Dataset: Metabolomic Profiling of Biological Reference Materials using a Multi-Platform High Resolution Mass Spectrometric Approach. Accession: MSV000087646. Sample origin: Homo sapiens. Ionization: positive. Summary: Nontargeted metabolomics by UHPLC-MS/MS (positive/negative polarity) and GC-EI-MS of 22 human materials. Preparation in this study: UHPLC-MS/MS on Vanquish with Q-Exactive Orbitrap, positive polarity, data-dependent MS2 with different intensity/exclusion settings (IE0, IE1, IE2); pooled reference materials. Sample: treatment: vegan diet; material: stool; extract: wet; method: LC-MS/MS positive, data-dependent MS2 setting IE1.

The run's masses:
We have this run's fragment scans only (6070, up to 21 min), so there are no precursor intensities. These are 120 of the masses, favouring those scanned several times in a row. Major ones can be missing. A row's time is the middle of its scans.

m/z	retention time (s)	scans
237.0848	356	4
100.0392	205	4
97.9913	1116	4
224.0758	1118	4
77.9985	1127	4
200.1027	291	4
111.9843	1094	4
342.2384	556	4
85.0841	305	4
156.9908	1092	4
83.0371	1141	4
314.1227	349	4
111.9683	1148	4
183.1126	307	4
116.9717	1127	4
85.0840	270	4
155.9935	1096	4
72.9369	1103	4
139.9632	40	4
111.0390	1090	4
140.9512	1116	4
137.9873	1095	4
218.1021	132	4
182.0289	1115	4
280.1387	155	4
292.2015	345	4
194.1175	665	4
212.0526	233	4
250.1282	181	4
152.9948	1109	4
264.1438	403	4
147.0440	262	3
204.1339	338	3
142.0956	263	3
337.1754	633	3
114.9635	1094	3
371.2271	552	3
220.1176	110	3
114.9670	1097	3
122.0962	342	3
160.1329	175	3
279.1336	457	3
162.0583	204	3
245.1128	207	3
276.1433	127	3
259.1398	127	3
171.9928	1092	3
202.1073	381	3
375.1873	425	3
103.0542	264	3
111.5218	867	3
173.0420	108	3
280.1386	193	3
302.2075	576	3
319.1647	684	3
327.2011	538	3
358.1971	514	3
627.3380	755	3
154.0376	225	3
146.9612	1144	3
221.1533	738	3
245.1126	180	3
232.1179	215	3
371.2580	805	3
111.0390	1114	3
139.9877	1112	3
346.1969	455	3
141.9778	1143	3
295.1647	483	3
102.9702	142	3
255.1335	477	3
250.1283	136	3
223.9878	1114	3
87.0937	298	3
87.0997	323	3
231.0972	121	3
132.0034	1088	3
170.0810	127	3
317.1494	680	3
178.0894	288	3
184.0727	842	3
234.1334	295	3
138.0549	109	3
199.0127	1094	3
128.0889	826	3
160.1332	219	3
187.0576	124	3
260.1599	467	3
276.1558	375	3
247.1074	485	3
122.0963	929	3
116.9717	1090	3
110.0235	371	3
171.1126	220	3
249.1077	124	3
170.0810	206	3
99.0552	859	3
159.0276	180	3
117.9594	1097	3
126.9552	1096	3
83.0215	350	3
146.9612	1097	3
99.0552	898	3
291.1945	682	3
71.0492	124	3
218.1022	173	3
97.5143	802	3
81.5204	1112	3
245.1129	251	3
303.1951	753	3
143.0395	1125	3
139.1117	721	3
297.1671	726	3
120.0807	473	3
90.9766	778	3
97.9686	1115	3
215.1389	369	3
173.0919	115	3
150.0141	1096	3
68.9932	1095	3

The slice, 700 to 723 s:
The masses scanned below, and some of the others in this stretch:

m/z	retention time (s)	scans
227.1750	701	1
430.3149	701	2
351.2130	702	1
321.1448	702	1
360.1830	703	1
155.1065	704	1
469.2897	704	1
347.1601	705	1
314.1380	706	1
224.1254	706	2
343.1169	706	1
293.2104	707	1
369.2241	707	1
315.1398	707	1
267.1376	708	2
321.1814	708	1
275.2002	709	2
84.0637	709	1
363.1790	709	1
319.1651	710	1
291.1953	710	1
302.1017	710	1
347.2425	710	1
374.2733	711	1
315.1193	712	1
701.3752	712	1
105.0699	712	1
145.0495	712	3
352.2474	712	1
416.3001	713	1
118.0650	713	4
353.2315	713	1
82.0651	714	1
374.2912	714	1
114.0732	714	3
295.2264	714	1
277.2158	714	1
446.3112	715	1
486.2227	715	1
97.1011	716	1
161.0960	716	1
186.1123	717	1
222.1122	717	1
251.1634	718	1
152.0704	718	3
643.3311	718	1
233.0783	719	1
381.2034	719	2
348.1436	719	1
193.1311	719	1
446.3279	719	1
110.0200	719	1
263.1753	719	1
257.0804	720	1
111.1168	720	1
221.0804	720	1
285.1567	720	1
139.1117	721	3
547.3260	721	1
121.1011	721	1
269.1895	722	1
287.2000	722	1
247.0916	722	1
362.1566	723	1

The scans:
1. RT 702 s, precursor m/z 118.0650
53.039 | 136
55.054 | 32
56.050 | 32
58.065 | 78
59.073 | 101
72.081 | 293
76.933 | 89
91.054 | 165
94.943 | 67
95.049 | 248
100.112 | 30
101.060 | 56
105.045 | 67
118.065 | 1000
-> Best ion formula, uncertain: C8H8N+.

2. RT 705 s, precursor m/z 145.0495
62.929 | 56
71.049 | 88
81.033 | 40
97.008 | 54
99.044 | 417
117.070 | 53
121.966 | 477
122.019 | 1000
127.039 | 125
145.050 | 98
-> The ion is C6H9O4+. May be an in-source fragment. Some main peaks are unassigned, so the spectrum may be mixed.

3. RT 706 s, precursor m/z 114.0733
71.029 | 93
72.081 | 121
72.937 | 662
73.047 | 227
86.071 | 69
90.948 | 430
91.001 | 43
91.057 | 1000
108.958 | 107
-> Not annotated.

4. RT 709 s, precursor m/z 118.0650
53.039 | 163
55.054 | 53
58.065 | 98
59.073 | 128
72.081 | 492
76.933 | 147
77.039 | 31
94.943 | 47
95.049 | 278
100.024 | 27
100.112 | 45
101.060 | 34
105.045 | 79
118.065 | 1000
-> The ion is C8H8N+.

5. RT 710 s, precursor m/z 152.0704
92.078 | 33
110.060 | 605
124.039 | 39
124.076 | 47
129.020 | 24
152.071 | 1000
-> Likely Acetaminophen, CC(=O)Nc1ccc(O)cc1 (C8H9NO2, [M+H]+).
Possible structures for C8H9NO2 [M+H]+ (probability): 73% Acetaminophen, CC(=O)Nc1ccc(O)cc1 | 27% none of these
Peak assignments: 110.060: C6H8NO+ | 124.039: C6H6NO2+ | 124.076: C7H10NO+ | 152.071: precursor

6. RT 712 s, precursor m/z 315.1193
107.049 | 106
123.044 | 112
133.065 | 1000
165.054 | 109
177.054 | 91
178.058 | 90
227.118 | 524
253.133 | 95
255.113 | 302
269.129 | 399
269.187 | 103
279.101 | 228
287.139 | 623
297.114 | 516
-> Low-mass fragments fit 123.044 C7H7O2+, 107.049 C7H7O+.

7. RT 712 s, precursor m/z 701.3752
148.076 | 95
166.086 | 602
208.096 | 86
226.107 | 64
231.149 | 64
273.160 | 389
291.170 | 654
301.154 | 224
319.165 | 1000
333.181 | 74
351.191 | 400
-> Ranked ion formulas (unconfirmed): C36H53N4O10+, score 0.16.

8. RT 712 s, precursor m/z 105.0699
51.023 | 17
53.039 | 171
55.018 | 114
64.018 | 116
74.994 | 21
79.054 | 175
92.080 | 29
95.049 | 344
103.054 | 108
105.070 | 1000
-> The ion is C8H9+.

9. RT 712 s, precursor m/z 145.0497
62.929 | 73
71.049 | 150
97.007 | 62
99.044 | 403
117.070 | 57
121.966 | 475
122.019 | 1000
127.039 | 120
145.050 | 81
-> The ion is C6H9O4+. May be an in-source fragment. Some main peaks are unassigned, so the spectrum may be mixed.

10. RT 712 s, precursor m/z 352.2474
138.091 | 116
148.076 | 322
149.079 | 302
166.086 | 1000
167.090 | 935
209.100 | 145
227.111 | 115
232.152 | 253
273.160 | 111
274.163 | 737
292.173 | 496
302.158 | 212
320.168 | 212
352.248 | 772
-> Low-mass fragments fit 138.091 C8H12NO+.

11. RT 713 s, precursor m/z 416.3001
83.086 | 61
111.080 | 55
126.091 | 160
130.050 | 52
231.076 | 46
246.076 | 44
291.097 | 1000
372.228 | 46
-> Low-mass fragments fit 130.050 C5H8NO3+, 126.091 C7H12NO+, 111.080 C7H11O+, 83.086 C6H11+.

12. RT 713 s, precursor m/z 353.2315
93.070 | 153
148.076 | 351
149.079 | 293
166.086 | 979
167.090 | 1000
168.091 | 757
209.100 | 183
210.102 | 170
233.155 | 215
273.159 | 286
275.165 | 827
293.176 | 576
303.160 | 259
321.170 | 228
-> Best ion formula, uncertain: C20H33O5+. This spectrum alone may not be enough to confirm it.

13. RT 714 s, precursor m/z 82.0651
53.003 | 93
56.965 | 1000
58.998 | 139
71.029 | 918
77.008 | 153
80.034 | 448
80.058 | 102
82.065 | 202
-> The ion is C5H8N+. Another ion of the same compound would help confirm this. Some main peaks are unassigned, so the spectrum may be mixed.

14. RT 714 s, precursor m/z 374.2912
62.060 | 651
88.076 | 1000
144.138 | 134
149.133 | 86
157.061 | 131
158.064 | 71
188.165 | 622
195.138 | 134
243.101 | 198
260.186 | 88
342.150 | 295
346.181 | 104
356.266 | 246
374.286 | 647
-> Ranked ion formulas (unconfirmed): C20H40NO5+, score 0.24. Low-mass fragments fit 157.061 C6H9N2O3+, 149.133 C11H17+, 144.138 C8H18NO+, 88.076 C4H10NO+, 62.060 C2H8NO+.

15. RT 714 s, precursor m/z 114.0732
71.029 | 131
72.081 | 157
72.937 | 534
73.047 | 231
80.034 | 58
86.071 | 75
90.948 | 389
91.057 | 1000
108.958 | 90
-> Not annotated.

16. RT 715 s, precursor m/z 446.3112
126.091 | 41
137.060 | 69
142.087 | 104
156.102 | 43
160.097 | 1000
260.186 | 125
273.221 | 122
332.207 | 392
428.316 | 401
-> Low-mass fragments fit 160.097 C7H14NO3+, 142.087 C7H12NO2+.

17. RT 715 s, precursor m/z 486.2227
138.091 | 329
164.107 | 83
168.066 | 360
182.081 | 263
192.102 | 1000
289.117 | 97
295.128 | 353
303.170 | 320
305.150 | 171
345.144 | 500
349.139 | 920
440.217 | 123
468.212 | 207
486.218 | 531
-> Ranked ion formulas (unconfirmed): C21H38NNaO8P+, score 0.38. Precursor loses H2O to 468.212, CH2O2 to 440.217. Low-mass fragments fit 168.066 C8H10NO3+, 164.107 C10H14NO+, 138.091 C8H12NO+.

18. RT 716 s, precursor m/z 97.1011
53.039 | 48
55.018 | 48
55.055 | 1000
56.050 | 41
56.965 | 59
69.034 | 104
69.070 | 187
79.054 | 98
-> The ion is C7H13+. A better scan would help confirm this.
Peak assignments: 53.039: C4H5+ | 55.055: C4H7+ | 69.070: C5H9+

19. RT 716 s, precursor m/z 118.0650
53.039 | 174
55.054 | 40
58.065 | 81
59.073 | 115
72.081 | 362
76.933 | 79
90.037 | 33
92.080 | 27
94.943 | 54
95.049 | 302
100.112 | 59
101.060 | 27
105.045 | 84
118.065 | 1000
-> The ion is C8H8N+.

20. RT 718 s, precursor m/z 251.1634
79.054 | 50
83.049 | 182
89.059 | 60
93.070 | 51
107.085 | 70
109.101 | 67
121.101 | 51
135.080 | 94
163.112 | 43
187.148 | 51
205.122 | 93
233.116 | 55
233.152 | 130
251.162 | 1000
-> Precursor loses H2O to 233.152, C2H6O to 205.122, CH2O2 + H2O to 187.148. Low-mass fragments fit 163.112 C11H15O+, 135.080 C9H11O+, 121.101 C9H13+, 109.101 C8H13+, 107.085 C8H11+, 93.070 C7H9+, 89.059 C4H9O2+, 83.049 C5H7O+, 79.054 C6H7+.

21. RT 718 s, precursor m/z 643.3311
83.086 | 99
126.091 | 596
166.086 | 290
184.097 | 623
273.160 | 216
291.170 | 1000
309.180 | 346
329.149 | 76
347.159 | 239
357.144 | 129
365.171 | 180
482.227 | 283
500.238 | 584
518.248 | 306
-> Low-mass fragments fit 126.091 C7H12NO+, 83.086 C6H11+.

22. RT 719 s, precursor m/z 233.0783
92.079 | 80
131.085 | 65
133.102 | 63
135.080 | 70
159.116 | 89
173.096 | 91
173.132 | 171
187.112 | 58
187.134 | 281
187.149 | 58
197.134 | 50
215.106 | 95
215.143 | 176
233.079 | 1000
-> Best ion formula, uncertain: C11H14NaO4+. A better scan would help confirm this.

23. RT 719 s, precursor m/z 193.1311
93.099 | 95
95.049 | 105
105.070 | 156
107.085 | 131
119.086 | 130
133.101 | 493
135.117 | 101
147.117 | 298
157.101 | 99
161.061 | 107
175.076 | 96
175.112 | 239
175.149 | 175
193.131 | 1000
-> The ion is C9H18N2NaO+. Another ion of the same compound would help confirm this.

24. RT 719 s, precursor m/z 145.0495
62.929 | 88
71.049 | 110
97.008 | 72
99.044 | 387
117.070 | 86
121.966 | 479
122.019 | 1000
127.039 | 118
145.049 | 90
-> The ion is C6H9O4+. May be an in-source fragment. Some main peaks are unassigned, so the spectrum may be mixed.

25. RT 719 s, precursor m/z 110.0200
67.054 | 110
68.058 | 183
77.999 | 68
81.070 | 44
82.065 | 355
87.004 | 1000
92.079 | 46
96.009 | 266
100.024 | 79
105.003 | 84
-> Reads as inorganic or metal-containing ion. A better scan would help confirm this.

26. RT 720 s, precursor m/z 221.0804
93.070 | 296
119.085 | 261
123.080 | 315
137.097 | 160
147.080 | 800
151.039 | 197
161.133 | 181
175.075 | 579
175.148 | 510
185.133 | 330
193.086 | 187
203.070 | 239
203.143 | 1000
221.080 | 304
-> The ion is C12H13O4+.
Peak assignments: 93.070: C7H9+ | 119.085: C9H11+ | 123.080: C8H11O+ | 137.097: C9H13O+ | 147.080: C10H11O+ | 151.039: C8H7O3+ | 175.075: C11H11O2+ | 193.086: C11H13O3+ | 203.070: C12H11O3+ | 221.080: precursor

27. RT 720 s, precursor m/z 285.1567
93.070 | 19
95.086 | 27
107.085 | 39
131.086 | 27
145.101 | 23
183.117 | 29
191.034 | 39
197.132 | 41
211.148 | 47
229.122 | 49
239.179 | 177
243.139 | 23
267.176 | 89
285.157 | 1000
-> Best ion formula, uncertain: C15H22N2NaO2+. Another ion of the same compound would help confirm this.

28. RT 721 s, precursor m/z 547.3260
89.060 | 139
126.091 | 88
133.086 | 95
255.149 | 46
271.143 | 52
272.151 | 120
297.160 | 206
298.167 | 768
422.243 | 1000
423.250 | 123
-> Low-mass fragments fit 133.086 C6H13O3+, 126.091 C7H12NO+, 89.060 C4H9O2+.

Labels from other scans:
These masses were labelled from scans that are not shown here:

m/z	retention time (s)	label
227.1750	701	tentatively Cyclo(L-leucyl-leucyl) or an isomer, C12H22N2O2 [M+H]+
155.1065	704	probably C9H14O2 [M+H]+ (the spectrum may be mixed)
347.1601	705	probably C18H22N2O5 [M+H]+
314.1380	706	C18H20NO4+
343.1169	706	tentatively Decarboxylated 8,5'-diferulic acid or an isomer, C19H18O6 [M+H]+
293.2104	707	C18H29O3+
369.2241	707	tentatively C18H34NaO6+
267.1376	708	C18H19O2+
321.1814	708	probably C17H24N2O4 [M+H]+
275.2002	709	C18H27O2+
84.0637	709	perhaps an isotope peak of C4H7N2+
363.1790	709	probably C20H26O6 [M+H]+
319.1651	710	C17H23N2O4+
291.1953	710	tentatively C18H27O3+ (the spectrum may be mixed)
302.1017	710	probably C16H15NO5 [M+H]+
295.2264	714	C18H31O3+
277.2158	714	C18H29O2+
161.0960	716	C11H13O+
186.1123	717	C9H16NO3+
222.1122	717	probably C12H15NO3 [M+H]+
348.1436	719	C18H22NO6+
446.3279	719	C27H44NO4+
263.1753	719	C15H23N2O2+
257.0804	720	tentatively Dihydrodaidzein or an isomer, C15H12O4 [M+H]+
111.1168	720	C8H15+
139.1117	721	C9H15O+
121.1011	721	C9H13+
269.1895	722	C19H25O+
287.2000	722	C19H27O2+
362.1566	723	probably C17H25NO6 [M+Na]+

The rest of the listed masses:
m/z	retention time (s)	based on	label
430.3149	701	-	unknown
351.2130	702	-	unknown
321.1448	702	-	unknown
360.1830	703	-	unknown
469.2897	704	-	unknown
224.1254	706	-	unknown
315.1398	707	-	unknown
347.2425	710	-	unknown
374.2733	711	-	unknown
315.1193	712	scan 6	unknown
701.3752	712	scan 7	unknown
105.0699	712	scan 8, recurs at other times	probably C8H9+ (perhaps background, or a peak's tail)
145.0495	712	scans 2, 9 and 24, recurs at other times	probably C6H9O4+ (the spectrum may be mixed) (perhaps background, or a peak's tail)
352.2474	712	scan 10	unknown
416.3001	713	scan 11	unknown
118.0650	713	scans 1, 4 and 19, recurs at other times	tentatively C8H8N+ (perhaps background, or a peak's tail)
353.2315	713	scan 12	tentatively C20H33O5+
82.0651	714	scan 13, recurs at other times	probably C5H8N+ (the spectrum may be mixed) (perhaps background, or a peak's tail)
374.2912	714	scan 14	unknown
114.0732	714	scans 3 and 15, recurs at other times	unknown (perhaps background, or a peak's tail)
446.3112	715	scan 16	unknown
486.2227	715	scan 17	unknown
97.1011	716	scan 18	probably C7H13+
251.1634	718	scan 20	unknown
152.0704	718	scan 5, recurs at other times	likely Acetaminophen, C8H9NO2 [M+H]+ (perhaps background, or a peak's tail)
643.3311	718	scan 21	unknown
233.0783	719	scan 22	tentatively C11H14NaO4+
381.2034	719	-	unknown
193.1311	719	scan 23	probably C9H18N2NaO+
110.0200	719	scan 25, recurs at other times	probably an inorganic or metal-containing ion (perhaps background, or a peak's tail)
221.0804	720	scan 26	C12H13O4+
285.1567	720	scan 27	tentatively C15H22N2NaO2+
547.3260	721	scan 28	unknown
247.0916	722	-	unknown